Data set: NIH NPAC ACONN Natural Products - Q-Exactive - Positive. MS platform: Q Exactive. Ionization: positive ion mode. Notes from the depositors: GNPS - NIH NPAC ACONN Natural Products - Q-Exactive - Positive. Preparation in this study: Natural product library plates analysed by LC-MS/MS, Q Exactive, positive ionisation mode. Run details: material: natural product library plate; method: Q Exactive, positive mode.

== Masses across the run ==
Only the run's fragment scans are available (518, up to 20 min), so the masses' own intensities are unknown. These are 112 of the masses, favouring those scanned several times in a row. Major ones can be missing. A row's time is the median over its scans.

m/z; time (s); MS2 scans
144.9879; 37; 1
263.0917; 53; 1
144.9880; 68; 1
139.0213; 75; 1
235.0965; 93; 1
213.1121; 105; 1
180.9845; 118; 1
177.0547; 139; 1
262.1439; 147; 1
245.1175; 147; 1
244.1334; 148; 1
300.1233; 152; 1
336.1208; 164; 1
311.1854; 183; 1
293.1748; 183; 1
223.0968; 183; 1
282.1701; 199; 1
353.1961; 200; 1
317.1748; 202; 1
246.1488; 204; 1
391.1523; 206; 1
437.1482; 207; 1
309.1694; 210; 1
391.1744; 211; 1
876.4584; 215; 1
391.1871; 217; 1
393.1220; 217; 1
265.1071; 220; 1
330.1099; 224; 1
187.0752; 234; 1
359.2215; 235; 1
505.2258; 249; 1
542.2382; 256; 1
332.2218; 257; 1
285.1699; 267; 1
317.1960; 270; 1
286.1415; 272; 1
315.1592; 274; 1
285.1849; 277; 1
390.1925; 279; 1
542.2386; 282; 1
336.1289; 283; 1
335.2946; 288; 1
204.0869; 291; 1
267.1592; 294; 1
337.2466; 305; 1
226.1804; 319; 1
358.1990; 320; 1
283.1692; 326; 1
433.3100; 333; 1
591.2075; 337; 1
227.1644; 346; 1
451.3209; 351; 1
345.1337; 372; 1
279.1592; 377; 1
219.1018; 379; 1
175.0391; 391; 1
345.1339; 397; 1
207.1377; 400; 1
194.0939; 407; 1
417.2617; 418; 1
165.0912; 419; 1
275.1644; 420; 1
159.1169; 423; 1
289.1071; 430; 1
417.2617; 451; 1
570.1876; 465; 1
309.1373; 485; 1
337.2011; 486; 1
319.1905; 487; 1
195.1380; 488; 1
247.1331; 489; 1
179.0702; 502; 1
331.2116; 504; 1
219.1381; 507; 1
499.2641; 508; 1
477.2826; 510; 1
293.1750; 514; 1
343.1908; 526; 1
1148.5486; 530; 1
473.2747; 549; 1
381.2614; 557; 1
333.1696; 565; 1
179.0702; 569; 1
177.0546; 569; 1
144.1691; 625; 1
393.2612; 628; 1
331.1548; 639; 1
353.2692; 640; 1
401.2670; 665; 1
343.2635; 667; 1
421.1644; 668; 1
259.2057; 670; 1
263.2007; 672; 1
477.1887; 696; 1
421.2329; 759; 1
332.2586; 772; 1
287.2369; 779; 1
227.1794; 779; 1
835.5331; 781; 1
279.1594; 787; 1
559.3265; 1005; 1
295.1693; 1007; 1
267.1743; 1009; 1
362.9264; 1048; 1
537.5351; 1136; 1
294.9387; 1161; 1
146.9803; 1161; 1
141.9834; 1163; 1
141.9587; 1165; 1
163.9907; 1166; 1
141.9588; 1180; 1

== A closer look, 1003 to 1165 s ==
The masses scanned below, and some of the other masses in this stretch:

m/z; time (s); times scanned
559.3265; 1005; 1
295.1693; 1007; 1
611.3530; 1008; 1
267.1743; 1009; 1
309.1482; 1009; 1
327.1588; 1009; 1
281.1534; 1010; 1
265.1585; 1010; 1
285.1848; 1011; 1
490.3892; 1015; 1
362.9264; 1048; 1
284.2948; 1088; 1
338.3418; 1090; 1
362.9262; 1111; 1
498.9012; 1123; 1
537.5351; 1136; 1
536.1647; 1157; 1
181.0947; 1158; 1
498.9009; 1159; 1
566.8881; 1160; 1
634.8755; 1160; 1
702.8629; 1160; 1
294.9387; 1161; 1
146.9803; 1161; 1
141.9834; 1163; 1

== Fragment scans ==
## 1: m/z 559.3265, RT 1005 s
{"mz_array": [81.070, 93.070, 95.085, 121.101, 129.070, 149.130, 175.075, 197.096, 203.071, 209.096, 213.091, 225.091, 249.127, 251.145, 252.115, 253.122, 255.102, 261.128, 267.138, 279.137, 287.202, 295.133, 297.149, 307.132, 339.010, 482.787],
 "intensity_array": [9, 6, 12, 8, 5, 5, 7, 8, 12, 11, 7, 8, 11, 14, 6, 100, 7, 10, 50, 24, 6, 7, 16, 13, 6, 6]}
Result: Tentative composition C32H47O8+. (p = 0.69).
Peaks: m/z 81.070 C6H9+; m/z 93.070 C7H9+; m/z 95.085 C7H11+; m/z 121.101 C9H13+; m/z 129.070 C10H9+; m/z 175.075 C11H11O2+; m/z 197.096 C14H13O+; m/z 203.071 C12H11O3+; m/z 209.096 C15H13O+; m/z 213.091 C14H13O2+; m/z 225.091 C15H13O2+; m/z 249.127 C18H17O+; m/z 253.122 C17H17O2+; m/z 255.102 C16H15O3+; m/z 261.128 C19H17O+; m/z 267.138 C18H19O2+; m/z 279.137 C19H19O2+; m/z 295.133 C19H19O3+; m/z 297.149 C19H21O3+; m/z 307.132 C20H19O3+

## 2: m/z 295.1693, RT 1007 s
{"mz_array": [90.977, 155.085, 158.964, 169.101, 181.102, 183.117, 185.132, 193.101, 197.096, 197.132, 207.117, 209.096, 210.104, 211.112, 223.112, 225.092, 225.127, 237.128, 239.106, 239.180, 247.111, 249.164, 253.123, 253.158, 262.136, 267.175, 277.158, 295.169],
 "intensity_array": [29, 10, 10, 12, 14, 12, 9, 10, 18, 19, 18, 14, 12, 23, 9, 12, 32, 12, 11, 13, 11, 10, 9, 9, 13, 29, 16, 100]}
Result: The ion is C20H23O2+. (p = 1.00).
Peaks: m/z 155.085 C12H11+; m/z 169.101 C13H13+; m/z 181.102 C14H13+; m/z 183.117 C14H15+; m/z 185.132 C14H17+; m/z 193.101 C15H13+; m/z 197.096 C14H13O+; m/z 197.132 C15H17+; m/z 207.117 C16H15+; m/z 209.096 C15H13O+; m/z 210.104 C15H14O+•; m/z 211.112 C15H15O+; m/z 223.112 C16H15O+; m/z 225.127 C16H17O+; m/z 237.128 C17H17O+; m/z 239.106 C16H15O2+; m/z 239.180 C18H23+; m/z 247.111 C18H15O+; m/z 249.164 C19H21+; m/z 253.123 C17H17O2+; m/z 253.158 C18H21O+; m/z 262.136 C19H18O+•; m/z 267.175 C19H23O+; m/z 277.158 C20H21O+; m/z 295.169 C20H23O2+ precursor

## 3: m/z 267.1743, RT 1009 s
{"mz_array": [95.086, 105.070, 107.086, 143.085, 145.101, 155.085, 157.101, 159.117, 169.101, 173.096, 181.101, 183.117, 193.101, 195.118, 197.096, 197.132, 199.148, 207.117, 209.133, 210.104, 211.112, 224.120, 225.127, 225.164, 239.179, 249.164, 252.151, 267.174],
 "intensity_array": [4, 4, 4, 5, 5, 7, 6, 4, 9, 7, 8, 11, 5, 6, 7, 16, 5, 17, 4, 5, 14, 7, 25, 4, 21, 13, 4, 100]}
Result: The ion is C19H23O+. (p = 1.00).
Peaks: m/z 95.086 C7H11+; m/z 105.070 C8H9+; m/z 107.086 C8H11+; m/z 143.085 C11H11+; m/z 145.101 C11H13+; m/z 155.085 C12H11+; m/z 157.101 C12H13+; m/z 159.117 C12H15+; m/z 169.101 C13H13+; m/z 173.096 C12H13O+; m/z 181.101 C14H13+; m/z 183.117 C14H15+; m/z 193.101 C15H13+; m/z 195.118 C15H15+; m/z 197.096 C14H13O+; m/z 197.132 C15H17+; m/z 199.148 C15H19+; m/z 207.117 C16H15+; m/z 209.133 C16H17+; m/z 210.104 C15H14O+•; m/z 211.112 C15H15O+; m/z 224.120 C16H16O+•; m/z 225.127 C16H17O+; m/z 225.164 C17H21+; m/z 239.179 C18H23+; m/z 249.164 C19H21+; m/z 252.151 C18H20O+•; m/z 267.174 C19H23O+ precursor

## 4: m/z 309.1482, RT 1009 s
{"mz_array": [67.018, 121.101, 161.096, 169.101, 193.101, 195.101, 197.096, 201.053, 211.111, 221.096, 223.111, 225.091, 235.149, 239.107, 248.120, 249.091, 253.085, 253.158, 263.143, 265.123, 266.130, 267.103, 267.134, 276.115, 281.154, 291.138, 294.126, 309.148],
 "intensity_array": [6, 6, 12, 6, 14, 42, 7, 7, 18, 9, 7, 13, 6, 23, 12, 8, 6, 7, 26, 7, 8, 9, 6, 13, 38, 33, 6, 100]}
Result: The ion is C20H21O3+. (p = 1.00).
Peaks: m/z 67.018 C4H3O+; m/z 121.101 C9H13+; m/z 161.096 C11H13O+; m/z 169.101 C13H13+; m/z 193.101 C15H13+; m/z 195.101 C11H15O3+; m/z 197.096 C14H13O+; m/z 211.111 C15H15O+; m/z 221.096 C16H13O+; m/z 223.111 C16H15O+; m/z 225.091 C15H13O2+; m/z 235.149 C18H19+; m/z 239.107 C16H15O2+; m/z 248.120 C18H16O+•; m/z 249.091 C17H13O2+; m/z 253.158 C18H21O+; m/z 263.143 C19H19O+; m/z 265.123 C18H17O2+; m/z 266.130 C18H18O2+•; m/z 276.115 C19H16O2+•; m/z 281.154 C19H21O2+; m/z 291.138 C20H19O2+; m/z 294.126 C19H18O3+•; m/z 309.148 C20H21O3+ precursor

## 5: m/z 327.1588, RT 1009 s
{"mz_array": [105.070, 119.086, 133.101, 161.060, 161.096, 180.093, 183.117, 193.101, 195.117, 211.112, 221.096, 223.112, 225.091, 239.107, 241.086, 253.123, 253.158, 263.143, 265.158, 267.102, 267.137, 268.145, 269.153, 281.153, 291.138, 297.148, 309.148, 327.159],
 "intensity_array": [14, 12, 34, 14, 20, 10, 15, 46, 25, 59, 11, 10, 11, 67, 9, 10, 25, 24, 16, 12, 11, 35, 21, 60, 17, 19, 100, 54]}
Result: The ion is C20H23O4+. (p = 1.00).
Peaks: m/z 105.070 C8H9+; m/z 119.086 C9H11+; m/z 133.101 C10H13+; m/z 161.060 C10H9O2+; m/z 161.096 C11H13O+; m/z 183.117 C14H15+; m/z 193.101 C15H13+; m/z 195.117 C15H15+; m/z 211.112 C15H15O+; m/z 221.096 C16H13O+; m/z 223.112 C16H15O+; m/z 225.091 C15H13O2+; m/z 239.107 C16H15O2+; m/z 241.086 C15H13O3+; m/z 253.123 C17H17O2+; m/z 253.158 C18H21O+; m/z 263.143 C19H19O+; m/z 265.158 C19H21O+; m/z 267.102 C17H15O3+; m/z 267.137 C18H19O2+; m/z 268.145 C18H20O2+•; m/z 269.153 C18H21O2+; m/z 281.153 C19H21O2+; m/z 291.138 C20H19O2+; m/z 297.148 C19H21O3+; m/z 309.148 C20H21O3+; m/z 327.159 C20H23O4+ precursor

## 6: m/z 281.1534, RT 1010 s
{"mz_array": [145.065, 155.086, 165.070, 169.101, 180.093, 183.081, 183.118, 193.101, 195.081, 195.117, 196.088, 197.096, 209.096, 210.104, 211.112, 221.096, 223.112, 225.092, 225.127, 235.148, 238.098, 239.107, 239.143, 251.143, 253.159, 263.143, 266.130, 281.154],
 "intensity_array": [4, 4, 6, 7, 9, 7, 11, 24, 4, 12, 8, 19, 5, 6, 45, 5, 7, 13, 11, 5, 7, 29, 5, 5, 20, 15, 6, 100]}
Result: The ion is C19H21O2+. (p = 0.99).
Peaks: m/z 145.065 C10H9O+; m/z 155.086 C12H11+; m/z 165.070 C13H9+; m/z 169.101 C13H13+; m/z 180.093 C14H12+•; m/z 183.081 C13H11O+; m/z 183.118 C14H15+; m/z 193.101 C15H13+; m/z 195.081 C14H11O+; m/z 195.117 C15H15+; m/z 196.088 C14H12O+•; m/z 197.096 C14H13O+; m/z 209.096 C15H13O+; m/z 210.104 C15H14O+•; m/z 211.112 C15H15O+; m/z 221.096 C16H13O+; m/z 223.112 C16H15O+; m/z 225.092 C15H13O2+; m/z 225.127 C16H17O+; m/z 235.148 C18H19+; m/z 239.107 C16H15O2+; m/z 239.143 C17H19O+; m/z 251.143 C18H19O+; m/z 253.159 C18H21O+; m/z 263.143 C19H19O+; m/z 266.130 C18H18O2+•; m/z 281.154 C19H21O2+ precursor

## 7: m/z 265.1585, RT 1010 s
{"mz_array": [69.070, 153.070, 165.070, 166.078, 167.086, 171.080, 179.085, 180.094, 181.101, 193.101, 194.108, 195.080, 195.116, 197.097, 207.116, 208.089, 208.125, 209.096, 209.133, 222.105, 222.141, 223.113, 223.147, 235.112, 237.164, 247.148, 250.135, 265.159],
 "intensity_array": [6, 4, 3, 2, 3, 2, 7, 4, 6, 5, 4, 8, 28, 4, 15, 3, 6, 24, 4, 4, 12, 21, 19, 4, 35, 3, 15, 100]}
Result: The ion is C19H21O+. (p = 1.00).
Peaks: m/z 69.070 C5H9+; m/z 153.070 C12H9+; m/z 165.070 C13H9+; m/z 167.086 C13H11+; m/z 171.080 C12H11O+; m/z 179.085 C14H11+; m/z 180.094 C14H12+•; m/z 181.101 C14H13+; m/z 193.101 C15H13+; m/z 195.080 C14H11O+; m/z 195.116 C15H15+; m/z 197.097 C14H13O+; m/z 207.116 C16H15+; m/z 208.125 C16H16+•; m/z 209.096 C15H13O+; m/z 209.133 C16H17+; m/z 222.141 C17H18+•; m/z 223.113 C16H15O+; m/z 223.147 C17H19+; m/z 235.112 C17H15O+; m/z 237.164 C18H21+; m/z 247.148 C19H19+; m/z 250.135 C18H18O+•; m/z 265.159 C19H21O+ precursor

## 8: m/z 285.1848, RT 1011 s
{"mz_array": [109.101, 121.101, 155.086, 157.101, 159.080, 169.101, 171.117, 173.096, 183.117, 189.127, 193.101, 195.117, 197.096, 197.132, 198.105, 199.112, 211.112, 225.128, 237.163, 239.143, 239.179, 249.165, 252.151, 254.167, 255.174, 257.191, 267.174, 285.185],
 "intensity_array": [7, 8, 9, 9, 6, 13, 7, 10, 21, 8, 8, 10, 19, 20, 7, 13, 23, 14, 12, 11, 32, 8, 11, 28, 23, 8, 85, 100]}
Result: The ion is C19H25O2+. (p = 1.00).
Peaks: m/z 109.101 C8H13+; m/z 121.101 C9H13+; m/z 155.086 C12H11+; m/z 157.101 C12H13+; m/z 159.080 C11H11O+; m/z 169.101 C13H13+; m/z 171.117 C13H15+; m/z 173.096 C12H13O+; m/z 183.117 C14H15+; m/z 189.127 C13H17O+; m/z 195.117 C15H15+; m/z 197.096 C14H13O+; m/z 197.132 C15H17+; m/z 199.112 C14H15O+; m/z 211.112 C15H15O+; m/z 225.128 C16H17O+; m/z 237.163 C18H21+; m/z 239.143 C17H19O+; m/z 239.179 C18H23+; m/z 249.165 C19H21+; m/z 252.151 C18H20O+•; m/z 254.167 C18H22O+•; m/z 255.174 C18H23O+; m/z 267.174 C19H23O+; m/z 285.185 C19H25O2+ precursor

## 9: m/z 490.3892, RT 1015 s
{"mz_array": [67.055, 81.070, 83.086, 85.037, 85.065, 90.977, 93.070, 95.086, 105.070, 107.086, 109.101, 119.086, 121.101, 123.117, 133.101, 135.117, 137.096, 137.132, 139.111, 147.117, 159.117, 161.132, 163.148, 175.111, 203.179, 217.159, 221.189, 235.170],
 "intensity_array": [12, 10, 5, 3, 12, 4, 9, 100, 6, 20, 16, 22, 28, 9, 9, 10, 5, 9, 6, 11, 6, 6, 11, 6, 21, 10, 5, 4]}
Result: Ion C30H52NO4+, likely [M+NH4]+ of C30H48O4; structure open. (p = 0.98).
Peaks: m/z 67.055 C5H7+; m/z 81.070 C6H9+; m/z 83.086 C6H11+; m/z 85.065 C5H9O+; m/z 93.070 C7H9+; m/z 95.086 C7H11+; m/z 105.070 C8H9+; m/z 107.086 C8H11+; m/z 109.101 C8H13+; m/z 119.086 C9H11+; m/z 121.101 C9H13+; m/z 123.117 C9H15+; m/z 133.101 C10H13+; m/z 135.117 C10H15+; m/z 137.096 C9H13O+; m/z 137.132 C10H17+; m/z 139.111 C9H15O+; m/z 147.117 C11H15+; m/z 159.117 C12H15+; m/z 161.132 C12H17+; m/z 163.148 C12H19+; m/z 175.111 C12H15O+; m/z 203.179 C15H23+; m/z 217.159 C15H21O+
Possible structures for C30H48O4 [M+NH4]+ (probability): sodwanone T, CC1=C(CCC2=C(C)CCC3OC(C)(C)C(O)CCC23C)C2(C)CCC(=O)C(C)(C)OC2CC1 (0.06); Sodwanone H, CC1=C(CCC2C(C)CCC3OC(C)(C)C(=O)CCC32C)C2(C)CCC(O)C(C)(C)C2CC1=O (0.05); other (0.89)

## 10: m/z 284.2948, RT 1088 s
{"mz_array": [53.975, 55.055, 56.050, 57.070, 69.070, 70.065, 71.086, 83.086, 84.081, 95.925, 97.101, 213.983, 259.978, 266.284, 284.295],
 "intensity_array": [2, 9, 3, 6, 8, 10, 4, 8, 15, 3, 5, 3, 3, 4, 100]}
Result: Ion C18H38NO+, likely [M+H]+ of C18H37NO; structure open. (p = 0.88).
Peaks: m/z 55.055 C4H7+; m/z 56.050 C3H6N+; m/z 57.070 C4H9+; m/z 69.070 C5H9+; m/z 70.065 C4H8N+; m/z 71.086 C5H11+; m/z 83.086 C6H11+; m/z 84.081 C5H10N+; m/z 97.101 C7H13+; m/z 266.284 C18H36N+; m/z 284.295 C18H38NO+ precursor
Possible structures for C18H37NO [M+H]+ (probability): N-octadecylidenehydroxylamine, CCCCCCCCCCCCCCCCCC=NO (0.18); other (0.82)

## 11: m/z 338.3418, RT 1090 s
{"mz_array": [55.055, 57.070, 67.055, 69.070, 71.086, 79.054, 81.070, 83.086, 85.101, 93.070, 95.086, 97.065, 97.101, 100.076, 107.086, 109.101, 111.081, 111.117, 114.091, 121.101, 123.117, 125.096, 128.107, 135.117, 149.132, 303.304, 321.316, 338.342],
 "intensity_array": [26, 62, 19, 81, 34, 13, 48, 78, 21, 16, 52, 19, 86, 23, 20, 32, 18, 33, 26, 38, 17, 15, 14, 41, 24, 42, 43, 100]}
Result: C22H43NO, seen as [M+H]+: FA 22:1 amide. Double-bond position and branching are not determined. Compound class: fatty acid amide.
Peaks: m/z 55.055 C4H7+; m/z 57.070 C4H9+; m/z 67.055 C5H7+; m/z 69.070 C5H9+; m/z 71.086 C5H11+; m/z 79.054 C6H7+; m/z 81.070 C6H9+; m/z 83.086 C6H11+; m/z 85.101 C6H13+; m/z 93.070 C7H9+; m/z 95.086 C7H11+; m/z 97.065 C6H9O+; m/z 97.101 C7H13+; m/z 100.076 C5H10NO+; m/z 107.086 C8H11+; m/z 109.101 C8H13+; m/z 111.081 C7H11O+; m/z 111.117 C8H15+; m/z 114.091 C6H12NO+; m/z 121.101 C9H13+; m/z 123.117 C9H15+; m/z 125.096 C8H13O+; m/z 128.107 C7H14NO+; m/z 135.117 C10H15+; m/z 149.132 C11H17+; m/z 303.304 C22H39+; m/z 321.316 C22H41O+; m/z 338.342 C22H44NO+ precursor

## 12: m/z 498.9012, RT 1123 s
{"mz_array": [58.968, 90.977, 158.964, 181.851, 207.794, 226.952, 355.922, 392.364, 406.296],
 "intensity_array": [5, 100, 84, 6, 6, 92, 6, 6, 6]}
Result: Reads as salt cluster ion. (p = 0.96)

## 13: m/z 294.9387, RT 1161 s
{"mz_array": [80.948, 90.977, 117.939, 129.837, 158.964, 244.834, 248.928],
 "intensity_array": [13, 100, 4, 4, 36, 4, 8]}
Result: Reads as salt cluster ion. (p = 0.80)

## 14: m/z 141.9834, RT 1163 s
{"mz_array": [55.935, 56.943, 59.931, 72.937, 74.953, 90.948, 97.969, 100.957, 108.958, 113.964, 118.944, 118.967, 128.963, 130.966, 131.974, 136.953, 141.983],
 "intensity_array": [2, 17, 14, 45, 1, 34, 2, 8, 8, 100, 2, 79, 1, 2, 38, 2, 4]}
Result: Reads as inorganic or metal-containing ion. (p = 0.80)

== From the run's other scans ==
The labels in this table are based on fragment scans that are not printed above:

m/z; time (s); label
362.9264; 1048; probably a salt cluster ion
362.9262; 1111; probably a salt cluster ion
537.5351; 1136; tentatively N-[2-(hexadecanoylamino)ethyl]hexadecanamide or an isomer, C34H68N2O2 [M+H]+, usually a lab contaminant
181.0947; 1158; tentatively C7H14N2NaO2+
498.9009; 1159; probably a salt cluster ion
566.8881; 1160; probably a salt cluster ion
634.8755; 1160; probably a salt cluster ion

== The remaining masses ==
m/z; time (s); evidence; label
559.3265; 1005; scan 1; tentatively C32H47O8+
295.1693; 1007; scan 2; C20H23O2+
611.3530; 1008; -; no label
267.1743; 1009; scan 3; C19H23O+
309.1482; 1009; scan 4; C20H21O3+
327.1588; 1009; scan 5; C20H23O4+
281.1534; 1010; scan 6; C19H21O2+
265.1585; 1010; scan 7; C19H21O+
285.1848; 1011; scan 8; C19H25O2+
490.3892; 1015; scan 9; probably C30H48O4 [M+NH4]+
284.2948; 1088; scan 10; probably C18H37NO [M+H]+
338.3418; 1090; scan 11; putatively FA 22:1 amide, C22H43NO [M+H]+, usually a lab contaminant
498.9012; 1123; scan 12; probably a salt cluster ion
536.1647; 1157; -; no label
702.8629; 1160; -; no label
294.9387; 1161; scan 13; probably a salt cluster ion
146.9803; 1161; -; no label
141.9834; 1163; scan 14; probably an inorganic or metal-containing ion